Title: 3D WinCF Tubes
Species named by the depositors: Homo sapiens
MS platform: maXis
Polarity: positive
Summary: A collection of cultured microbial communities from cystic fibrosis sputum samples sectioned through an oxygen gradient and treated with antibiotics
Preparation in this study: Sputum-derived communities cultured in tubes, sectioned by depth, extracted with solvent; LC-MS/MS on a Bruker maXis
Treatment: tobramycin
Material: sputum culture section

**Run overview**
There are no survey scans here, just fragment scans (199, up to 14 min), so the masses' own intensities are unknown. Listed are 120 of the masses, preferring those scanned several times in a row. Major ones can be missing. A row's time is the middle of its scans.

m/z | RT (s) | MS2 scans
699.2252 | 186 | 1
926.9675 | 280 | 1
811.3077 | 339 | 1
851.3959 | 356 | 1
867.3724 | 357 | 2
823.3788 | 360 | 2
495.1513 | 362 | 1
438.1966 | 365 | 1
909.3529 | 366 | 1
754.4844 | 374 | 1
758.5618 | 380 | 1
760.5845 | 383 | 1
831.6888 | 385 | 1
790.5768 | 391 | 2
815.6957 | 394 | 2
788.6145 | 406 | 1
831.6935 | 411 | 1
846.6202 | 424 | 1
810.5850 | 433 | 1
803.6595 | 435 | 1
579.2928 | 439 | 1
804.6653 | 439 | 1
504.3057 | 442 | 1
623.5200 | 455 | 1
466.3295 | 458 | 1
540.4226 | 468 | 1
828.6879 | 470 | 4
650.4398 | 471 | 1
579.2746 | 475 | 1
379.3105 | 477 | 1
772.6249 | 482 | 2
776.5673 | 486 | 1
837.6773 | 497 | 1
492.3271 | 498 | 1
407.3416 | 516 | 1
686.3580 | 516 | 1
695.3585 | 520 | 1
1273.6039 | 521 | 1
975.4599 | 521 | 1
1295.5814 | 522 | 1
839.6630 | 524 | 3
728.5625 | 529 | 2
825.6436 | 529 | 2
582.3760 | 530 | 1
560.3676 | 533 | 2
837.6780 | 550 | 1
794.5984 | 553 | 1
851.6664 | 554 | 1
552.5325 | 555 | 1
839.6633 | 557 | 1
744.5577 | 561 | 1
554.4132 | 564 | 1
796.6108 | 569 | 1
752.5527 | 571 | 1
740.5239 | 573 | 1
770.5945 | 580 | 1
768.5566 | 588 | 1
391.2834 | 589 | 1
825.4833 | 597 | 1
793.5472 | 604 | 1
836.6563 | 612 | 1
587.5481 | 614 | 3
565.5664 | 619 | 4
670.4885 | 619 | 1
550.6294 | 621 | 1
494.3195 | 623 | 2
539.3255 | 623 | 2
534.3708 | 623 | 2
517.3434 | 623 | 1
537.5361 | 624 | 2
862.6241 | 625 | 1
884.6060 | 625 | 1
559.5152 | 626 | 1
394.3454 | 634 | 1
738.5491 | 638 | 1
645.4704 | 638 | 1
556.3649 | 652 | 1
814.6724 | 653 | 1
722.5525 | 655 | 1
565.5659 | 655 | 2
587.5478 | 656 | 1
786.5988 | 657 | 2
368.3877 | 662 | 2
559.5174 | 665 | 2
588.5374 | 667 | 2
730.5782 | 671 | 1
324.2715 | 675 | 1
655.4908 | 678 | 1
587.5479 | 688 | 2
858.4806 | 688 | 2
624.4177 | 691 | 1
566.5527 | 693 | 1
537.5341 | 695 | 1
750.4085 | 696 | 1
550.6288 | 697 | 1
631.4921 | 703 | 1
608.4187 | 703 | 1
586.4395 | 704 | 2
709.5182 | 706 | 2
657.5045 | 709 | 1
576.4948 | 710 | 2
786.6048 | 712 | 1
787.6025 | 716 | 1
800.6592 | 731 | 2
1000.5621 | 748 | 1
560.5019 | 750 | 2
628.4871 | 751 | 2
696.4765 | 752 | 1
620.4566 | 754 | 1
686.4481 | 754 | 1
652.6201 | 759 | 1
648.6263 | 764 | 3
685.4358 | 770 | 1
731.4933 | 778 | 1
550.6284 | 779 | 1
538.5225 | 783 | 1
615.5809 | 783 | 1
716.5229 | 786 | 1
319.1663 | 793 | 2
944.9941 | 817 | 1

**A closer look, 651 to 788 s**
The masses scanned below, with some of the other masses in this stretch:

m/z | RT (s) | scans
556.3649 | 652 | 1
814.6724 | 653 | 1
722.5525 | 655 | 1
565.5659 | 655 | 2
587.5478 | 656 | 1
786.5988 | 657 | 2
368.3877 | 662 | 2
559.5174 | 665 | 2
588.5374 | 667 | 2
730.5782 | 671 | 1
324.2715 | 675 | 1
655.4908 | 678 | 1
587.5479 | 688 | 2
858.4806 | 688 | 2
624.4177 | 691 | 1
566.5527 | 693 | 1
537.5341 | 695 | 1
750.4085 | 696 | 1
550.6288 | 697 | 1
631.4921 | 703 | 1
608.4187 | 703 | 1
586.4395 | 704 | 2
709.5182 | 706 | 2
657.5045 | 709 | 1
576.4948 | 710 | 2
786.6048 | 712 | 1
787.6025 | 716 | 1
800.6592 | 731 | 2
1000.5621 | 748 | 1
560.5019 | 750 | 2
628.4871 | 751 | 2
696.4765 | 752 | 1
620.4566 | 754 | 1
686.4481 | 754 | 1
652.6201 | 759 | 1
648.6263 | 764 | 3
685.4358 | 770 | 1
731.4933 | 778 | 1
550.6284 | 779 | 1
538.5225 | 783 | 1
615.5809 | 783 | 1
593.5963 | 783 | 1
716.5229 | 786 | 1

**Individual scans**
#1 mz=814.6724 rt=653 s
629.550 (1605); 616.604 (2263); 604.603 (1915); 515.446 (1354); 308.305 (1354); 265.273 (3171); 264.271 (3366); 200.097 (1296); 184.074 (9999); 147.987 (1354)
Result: Formula only (level 4): ion C47H93NO7P+; adduct uncertain.
Fragment ions:
- 604.603 = C40H78NO2+
- 616.604 = C41H78NO2+

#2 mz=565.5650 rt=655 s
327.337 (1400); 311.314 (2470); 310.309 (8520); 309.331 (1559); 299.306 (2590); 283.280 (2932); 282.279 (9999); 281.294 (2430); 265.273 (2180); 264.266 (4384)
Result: [M+H]+ of C36H72N2O2; a weak lead is N-[2-(hexadecanoylamino)ethyl]octadecanamide, CCCCCCCCCCCCCCCCCC(=O)NCCNC(=O)CCCCCCCCCCCCCCC or something close to it. Confidence 0.60.
Fragment ions:
- 264.266 = C18H34N+
- 281.294 = C18H37N2+
- 282.279 = C18H36NO+
- 299.306 = C18H39N2O+
- 310.309 = C20H40NO+
- 327.337 = C20H43N2O+

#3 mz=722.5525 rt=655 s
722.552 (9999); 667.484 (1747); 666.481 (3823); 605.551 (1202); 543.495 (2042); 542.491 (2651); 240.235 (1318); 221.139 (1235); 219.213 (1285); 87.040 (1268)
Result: Composition C40H77NNaO8+; not identified further. This ion alone may not settle the call.

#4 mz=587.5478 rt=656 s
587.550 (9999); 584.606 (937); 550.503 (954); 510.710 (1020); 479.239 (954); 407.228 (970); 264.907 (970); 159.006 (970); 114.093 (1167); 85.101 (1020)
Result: Appears at about the same time as scan 2, and together they fit one molecule, C36H72N2O2, as [M+H]+ there and [M+Na]+ here. That would make the ion C36H72N2NaO2+.

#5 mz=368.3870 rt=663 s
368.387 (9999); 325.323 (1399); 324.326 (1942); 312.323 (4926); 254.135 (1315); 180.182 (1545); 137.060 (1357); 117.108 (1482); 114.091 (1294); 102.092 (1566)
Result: Ion formula probably C24H50NO+. This scan alone may not settle the call.

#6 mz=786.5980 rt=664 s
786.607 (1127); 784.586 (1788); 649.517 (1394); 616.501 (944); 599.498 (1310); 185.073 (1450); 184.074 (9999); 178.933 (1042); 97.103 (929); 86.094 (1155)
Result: phosphatidylcholine; PC 36:2; C44H84NO8P; [M+H]+.
Fragment ions:
- 616.501 = C35H71NO5P+
- 786.607 = C44H85NO8P+ (precursor)

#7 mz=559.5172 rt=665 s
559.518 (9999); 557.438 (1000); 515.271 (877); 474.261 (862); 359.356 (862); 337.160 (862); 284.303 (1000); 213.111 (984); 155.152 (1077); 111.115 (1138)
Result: Ion formula probably C34H68N2NaO2+. This ion alone may not settle the call.

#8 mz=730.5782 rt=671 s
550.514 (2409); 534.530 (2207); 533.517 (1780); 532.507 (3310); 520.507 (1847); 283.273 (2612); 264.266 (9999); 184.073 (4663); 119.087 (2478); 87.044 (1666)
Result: Mass differences fit C6H12O6 to 550.514. Low-mass fragments fit 87.044 C4H7O2+. Formula: undetermined. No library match.

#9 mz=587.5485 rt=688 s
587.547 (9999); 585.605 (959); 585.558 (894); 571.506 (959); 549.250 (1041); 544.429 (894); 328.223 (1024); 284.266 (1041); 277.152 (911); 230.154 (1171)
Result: Ion formula probably C36H72N2NaO2+. This ion alone may not settle the call.

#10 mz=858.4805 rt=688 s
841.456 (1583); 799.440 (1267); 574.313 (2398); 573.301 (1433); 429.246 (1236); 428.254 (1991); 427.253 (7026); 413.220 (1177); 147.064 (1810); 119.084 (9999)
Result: Mass differences fit NH3 to 841.456. Formula: undetermined. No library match.

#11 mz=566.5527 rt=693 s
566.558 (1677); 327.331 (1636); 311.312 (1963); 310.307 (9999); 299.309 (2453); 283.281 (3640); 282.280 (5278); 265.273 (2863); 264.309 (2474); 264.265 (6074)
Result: [M+H]+ of Cer 18:1;O2/18:0, C36H71NO3 (rule-based lipid annotation). Double-bond positions are not determined.
Fragment ions:
- 282.280 = C18H36NO+
- 310.307 = C20H40NO+

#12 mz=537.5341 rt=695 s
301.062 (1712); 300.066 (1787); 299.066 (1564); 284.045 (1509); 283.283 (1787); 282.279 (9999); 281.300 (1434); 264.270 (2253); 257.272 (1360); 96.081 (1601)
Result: Ion formula probably C34H69N2O2+. This scan alone may not settle the call. Much of the strong signal is not assigned to this ion.

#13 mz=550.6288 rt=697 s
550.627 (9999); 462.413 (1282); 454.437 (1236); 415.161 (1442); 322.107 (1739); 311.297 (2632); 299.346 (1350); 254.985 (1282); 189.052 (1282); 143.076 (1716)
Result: Ion formula probably C38H80N+. Much of the strong signal is not assigned to this ion.

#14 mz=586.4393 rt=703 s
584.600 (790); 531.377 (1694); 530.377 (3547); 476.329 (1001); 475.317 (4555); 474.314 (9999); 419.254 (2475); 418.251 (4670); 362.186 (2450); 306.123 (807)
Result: Ion C36H61NO3P+, likely [M+H]+ of C36H60NO3P; structure open. Confidence 0.79. Likely class: Benzene and substituted derivatives.
Fragment ions:
- 306.123 = C16H21NO3P+
- 362.186 = C20H29NO3P+
- 418.251 = C24H37NO3P+
- 474.314 = C28H45NO3P+
- 476.329 = C28H47NO3P+
- 530.377 = C32H53NO3P+ (C4H8 lost)
Chance of each structure for C36H60NO3P [M+H]+:
- CCCCN(CCCC)P(=O)(Oc1ccc(C(C)(C)C)cc1C(C)(C)C)Oc1ccc(C(C)(C)C)cc1C(C)(C)C (in silico) (0.11)
- CC(C)(C)c1cc(C(C)(C)C)c(OP(N)(=O)Oc2c(C(C)(C)C)cc(C(C)(C)C)cc2C(C)(C)C)c(C(C)(C)C)c1 (in silico) (0.03)
- other (0.86)

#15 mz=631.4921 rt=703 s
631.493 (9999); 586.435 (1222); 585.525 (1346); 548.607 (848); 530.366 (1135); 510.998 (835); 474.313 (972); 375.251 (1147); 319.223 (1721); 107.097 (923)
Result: Ion formula probably C39H67O6+. This scan alone may not settle the call.

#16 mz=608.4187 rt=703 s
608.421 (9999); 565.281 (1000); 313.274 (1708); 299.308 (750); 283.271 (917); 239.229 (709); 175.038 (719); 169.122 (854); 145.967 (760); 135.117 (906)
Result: Elutes with scan 14, and the two masses fit one molecule, C36H60NO3P, as [M+H]+ there and [M+Na]+ here. So this ion is probably C36H60NNaO3P+.

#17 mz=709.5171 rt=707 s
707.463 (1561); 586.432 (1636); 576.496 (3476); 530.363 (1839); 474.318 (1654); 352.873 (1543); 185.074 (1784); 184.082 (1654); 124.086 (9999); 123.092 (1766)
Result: Low-mass fragments fit 123.092 C7H11N2+. Formula: undetermined. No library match.

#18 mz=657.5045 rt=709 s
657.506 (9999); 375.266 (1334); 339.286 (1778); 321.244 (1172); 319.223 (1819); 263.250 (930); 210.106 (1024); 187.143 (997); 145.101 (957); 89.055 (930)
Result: Ion formula probably C39H70NaO6+. This ion alone may not settle the call.

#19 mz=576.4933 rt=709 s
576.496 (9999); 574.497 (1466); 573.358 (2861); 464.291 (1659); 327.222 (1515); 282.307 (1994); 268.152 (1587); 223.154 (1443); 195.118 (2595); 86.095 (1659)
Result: Ion formula probably C34H67NNaO4+. This ion alone may not settle the call.

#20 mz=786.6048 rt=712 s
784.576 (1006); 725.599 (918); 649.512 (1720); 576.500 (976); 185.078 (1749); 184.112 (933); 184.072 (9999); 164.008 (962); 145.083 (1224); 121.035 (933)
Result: Composition C44H85NO8P+; not identified further. Confidence 0.95. Likely class: Glycerophospholipids. This scan alone may not settle the call.
Fragment ions:
- 184.112 = C13H14N+
- 576.500 = C36H66NO4+

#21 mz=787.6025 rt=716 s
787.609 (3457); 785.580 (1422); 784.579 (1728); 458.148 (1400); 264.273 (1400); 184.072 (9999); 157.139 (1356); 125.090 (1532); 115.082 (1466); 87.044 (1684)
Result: Ion formula probably C43H84N2O8P+. This scan alone may not settle the call.

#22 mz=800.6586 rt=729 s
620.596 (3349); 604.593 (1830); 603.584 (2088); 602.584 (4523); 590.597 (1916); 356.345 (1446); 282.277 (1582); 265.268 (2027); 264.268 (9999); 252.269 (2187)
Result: Ion C46H90NO9+, likely [M+H]+ of C46H89NO9; structure open. Confidence 0.97.
Fragment ions:
- 252.269 = C17H34N+
- 264.268 = C18H34N+
- 282.277 = C18H36NO+
- 602.584 = C40H76NO2+
- 603.584 = C44H75+
- 620.596 = C40H78NO3+

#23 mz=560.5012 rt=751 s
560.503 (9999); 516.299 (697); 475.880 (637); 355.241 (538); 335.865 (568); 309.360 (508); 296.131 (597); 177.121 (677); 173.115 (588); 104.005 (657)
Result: Composition C34H67NNaO3+; not identified further. This ion alone may not settle the call.

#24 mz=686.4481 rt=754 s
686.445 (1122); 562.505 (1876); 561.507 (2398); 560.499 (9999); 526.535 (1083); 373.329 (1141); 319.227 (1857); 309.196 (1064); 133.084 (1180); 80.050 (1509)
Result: Ion formula probably C36H64NO11+. This spectrum alone may not be enough to confirm it. Much of the strong signal is not assigned to this ion.

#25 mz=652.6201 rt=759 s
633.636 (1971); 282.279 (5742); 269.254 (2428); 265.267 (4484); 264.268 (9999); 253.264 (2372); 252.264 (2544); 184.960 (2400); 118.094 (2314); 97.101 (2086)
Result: Likely the lipid Cer 41:1;O3 (C41H81NO4, [M+H]+). Much of the strong signal is not assigned to this ion.

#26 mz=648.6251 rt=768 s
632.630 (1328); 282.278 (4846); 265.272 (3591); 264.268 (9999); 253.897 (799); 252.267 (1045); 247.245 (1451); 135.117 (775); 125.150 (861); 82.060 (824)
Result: Cer 18:1;O2/24:1, C42H81NO3, [M+H]+; ceramide by its class-specific fragments.
Fragment ions:
- 135.117 = C10H15+
- 252.267 = C17H34N+
- 264.268 = C18H34N+
- 282.278 = C18H36NO+

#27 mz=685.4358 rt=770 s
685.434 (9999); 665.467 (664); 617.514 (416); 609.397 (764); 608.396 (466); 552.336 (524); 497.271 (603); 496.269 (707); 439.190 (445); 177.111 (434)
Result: Composition C42H63NaO4P+; not identified further. This ion alone may not settle the call.

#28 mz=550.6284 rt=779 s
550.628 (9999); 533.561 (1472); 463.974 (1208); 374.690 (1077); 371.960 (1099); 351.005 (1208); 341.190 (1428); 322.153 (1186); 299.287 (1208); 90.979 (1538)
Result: Ion formula probably C38H80N+. Much of the strong signal is not assigned to this ion.

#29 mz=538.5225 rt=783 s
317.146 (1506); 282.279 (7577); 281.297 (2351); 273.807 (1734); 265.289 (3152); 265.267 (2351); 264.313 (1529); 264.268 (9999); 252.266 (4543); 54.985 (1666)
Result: Likely the lipid Cer 34:1;O2 (C34H67NO3, [M+H]+). Much of the strong signal is not assigned to this ion.

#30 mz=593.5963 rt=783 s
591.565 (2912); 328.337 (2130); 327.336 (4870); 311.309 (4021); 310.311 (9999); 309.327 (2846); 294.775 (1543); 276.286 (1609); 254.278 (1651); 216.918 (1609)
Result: Ion C38H77N2O2+, likely [M+H]+ of C38H76N2O2; structure open. Much of the strong signal is not assigned to this ion.

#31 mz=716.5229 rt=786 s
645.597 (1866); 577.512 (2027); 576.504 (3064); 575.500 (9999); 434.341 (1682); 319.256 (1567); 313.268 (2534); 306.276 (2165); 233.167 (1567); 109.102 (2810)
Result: Composition C39H75NO8P+; not identified further. Confidence 0.99. Likely class: Glycerophospholipids.
Fragment ions:
- 109.102 = C8H13+
- 306.276 = C20H36NO+
- 434.341 = C23H49NO4P+
- 575.500 = C37H67O4+

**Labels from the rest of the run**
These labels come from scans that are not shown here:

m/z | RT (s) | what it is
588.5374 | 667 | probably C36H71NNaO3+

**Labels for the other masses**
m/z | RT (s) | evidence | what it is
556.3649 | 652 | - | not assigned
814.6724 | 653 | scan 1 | C47H93NO7P+
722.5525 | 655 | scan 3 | probably C40H77NNaO8+
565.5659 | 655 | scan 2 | tentatively N-[2-(hexadecanoylamino)ethyl]octadecanamide or an isomer, C36H72N2O2 [M+H]+, usually a lab contaminant
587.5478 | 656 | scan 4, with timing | probably [M+Na]+ of the molecule that gives 565.5659 (tentatively N-[2-(hexadecanoylamino)ethyl]octadecanamide or an isomer), usually a lab contaminant
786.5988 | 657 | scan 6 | PC 36:2, C44H84NO8P [M+H]+
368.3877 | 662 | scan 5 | tentatively C24H50NO+
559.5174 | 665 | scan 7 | tentatively C34H68N2NaO2+
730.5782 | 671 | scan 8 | not assigned
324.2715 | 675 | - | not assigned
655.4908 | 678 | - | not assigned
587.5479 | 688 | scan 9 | tentatively C36H72N2NaO2+
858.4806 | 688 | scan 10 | not assigned
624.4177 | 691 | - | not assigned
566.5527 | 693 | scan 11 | Cer 18:1;O2/18:0, C36H71NO3 [M+H]+
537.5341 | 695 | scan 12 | tentatively C34H69N2O2+ (the spectrum may be mixed)
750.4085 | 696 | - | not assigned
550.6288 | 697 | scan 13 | tentatively C38H80N+ (the spectrum may be mixed)
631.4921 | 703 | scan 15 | tentatively C39H67O6+
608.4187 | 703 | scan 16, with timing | probably [M+Na]+ of the molecule that gives 586.4395 (C36H60NO3P)
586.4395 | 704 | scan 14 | probably C36H60NO3P [M+H]+
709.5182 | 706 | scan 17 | not assigned
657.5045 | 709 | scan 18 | tentatively C39H70NaO6+
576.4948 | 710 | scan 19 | tentatively C34H67NNaO4+
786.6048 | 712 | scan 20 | probably C44H85NO8P+
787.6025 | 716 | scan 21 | tentatively C43H84N2O8P+
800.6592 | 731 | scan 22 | probably C46H89NO9 [M+H]+
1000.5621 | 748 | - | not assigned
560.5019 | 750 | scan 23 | probably C34H67NNaO3+
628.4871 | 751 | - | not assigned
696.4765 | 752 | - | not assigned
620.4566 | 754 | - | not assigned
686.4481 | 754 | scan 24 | tentatively C36H64NO11+ (the spectrum may be mixed)
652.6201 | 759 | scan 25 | likely Cer 41:1;O3, C41H81NO4 [M+H]+ (the spectrum may be mixed)
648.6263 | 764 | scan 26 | Cer 18:1;O2/24:1, C42H81NO3 [M+H]+
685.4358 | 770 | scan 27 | probably C42H63NaO4P+
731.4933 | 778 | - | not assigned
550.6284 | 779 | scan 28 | tentatively C38H80N+ (the spectrum may be mixed)
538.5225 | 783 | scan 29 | likely Cer 34:1;O2, C34H67NO3 [M+H]+ (the spectrum may be mixed)
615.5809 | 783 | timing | probably [M+Na]+ of the molecule that gives 593.5963 (C38H76N2O2)
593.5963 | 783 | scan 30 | probably C38H76N2O2 [M+H]+ (the spectrum may be mixed)
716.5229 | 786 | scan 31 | C39H75NO8P+

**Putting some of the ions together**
- At 655 s, 2 masses probably come from one molecule, tentatively N-[2-(hexadecanoylamino)ethyl]octadecanamide or an isomer (C36H72N2O2), usually a lab contaminant: 565.5659 [M+H]+ and 587.5478 [M+Na]+.
- At 704 s, 2 masses probably come from one molecule, C36H60NO3P: 586.4395 [M+H]+ and 608.4187 [M+Na]+.
- At 783 s, 2 masses probably come from one molecule, C38H76N2O2: 593.5963 [M+H]+ and 615.5809 [M+Na]+.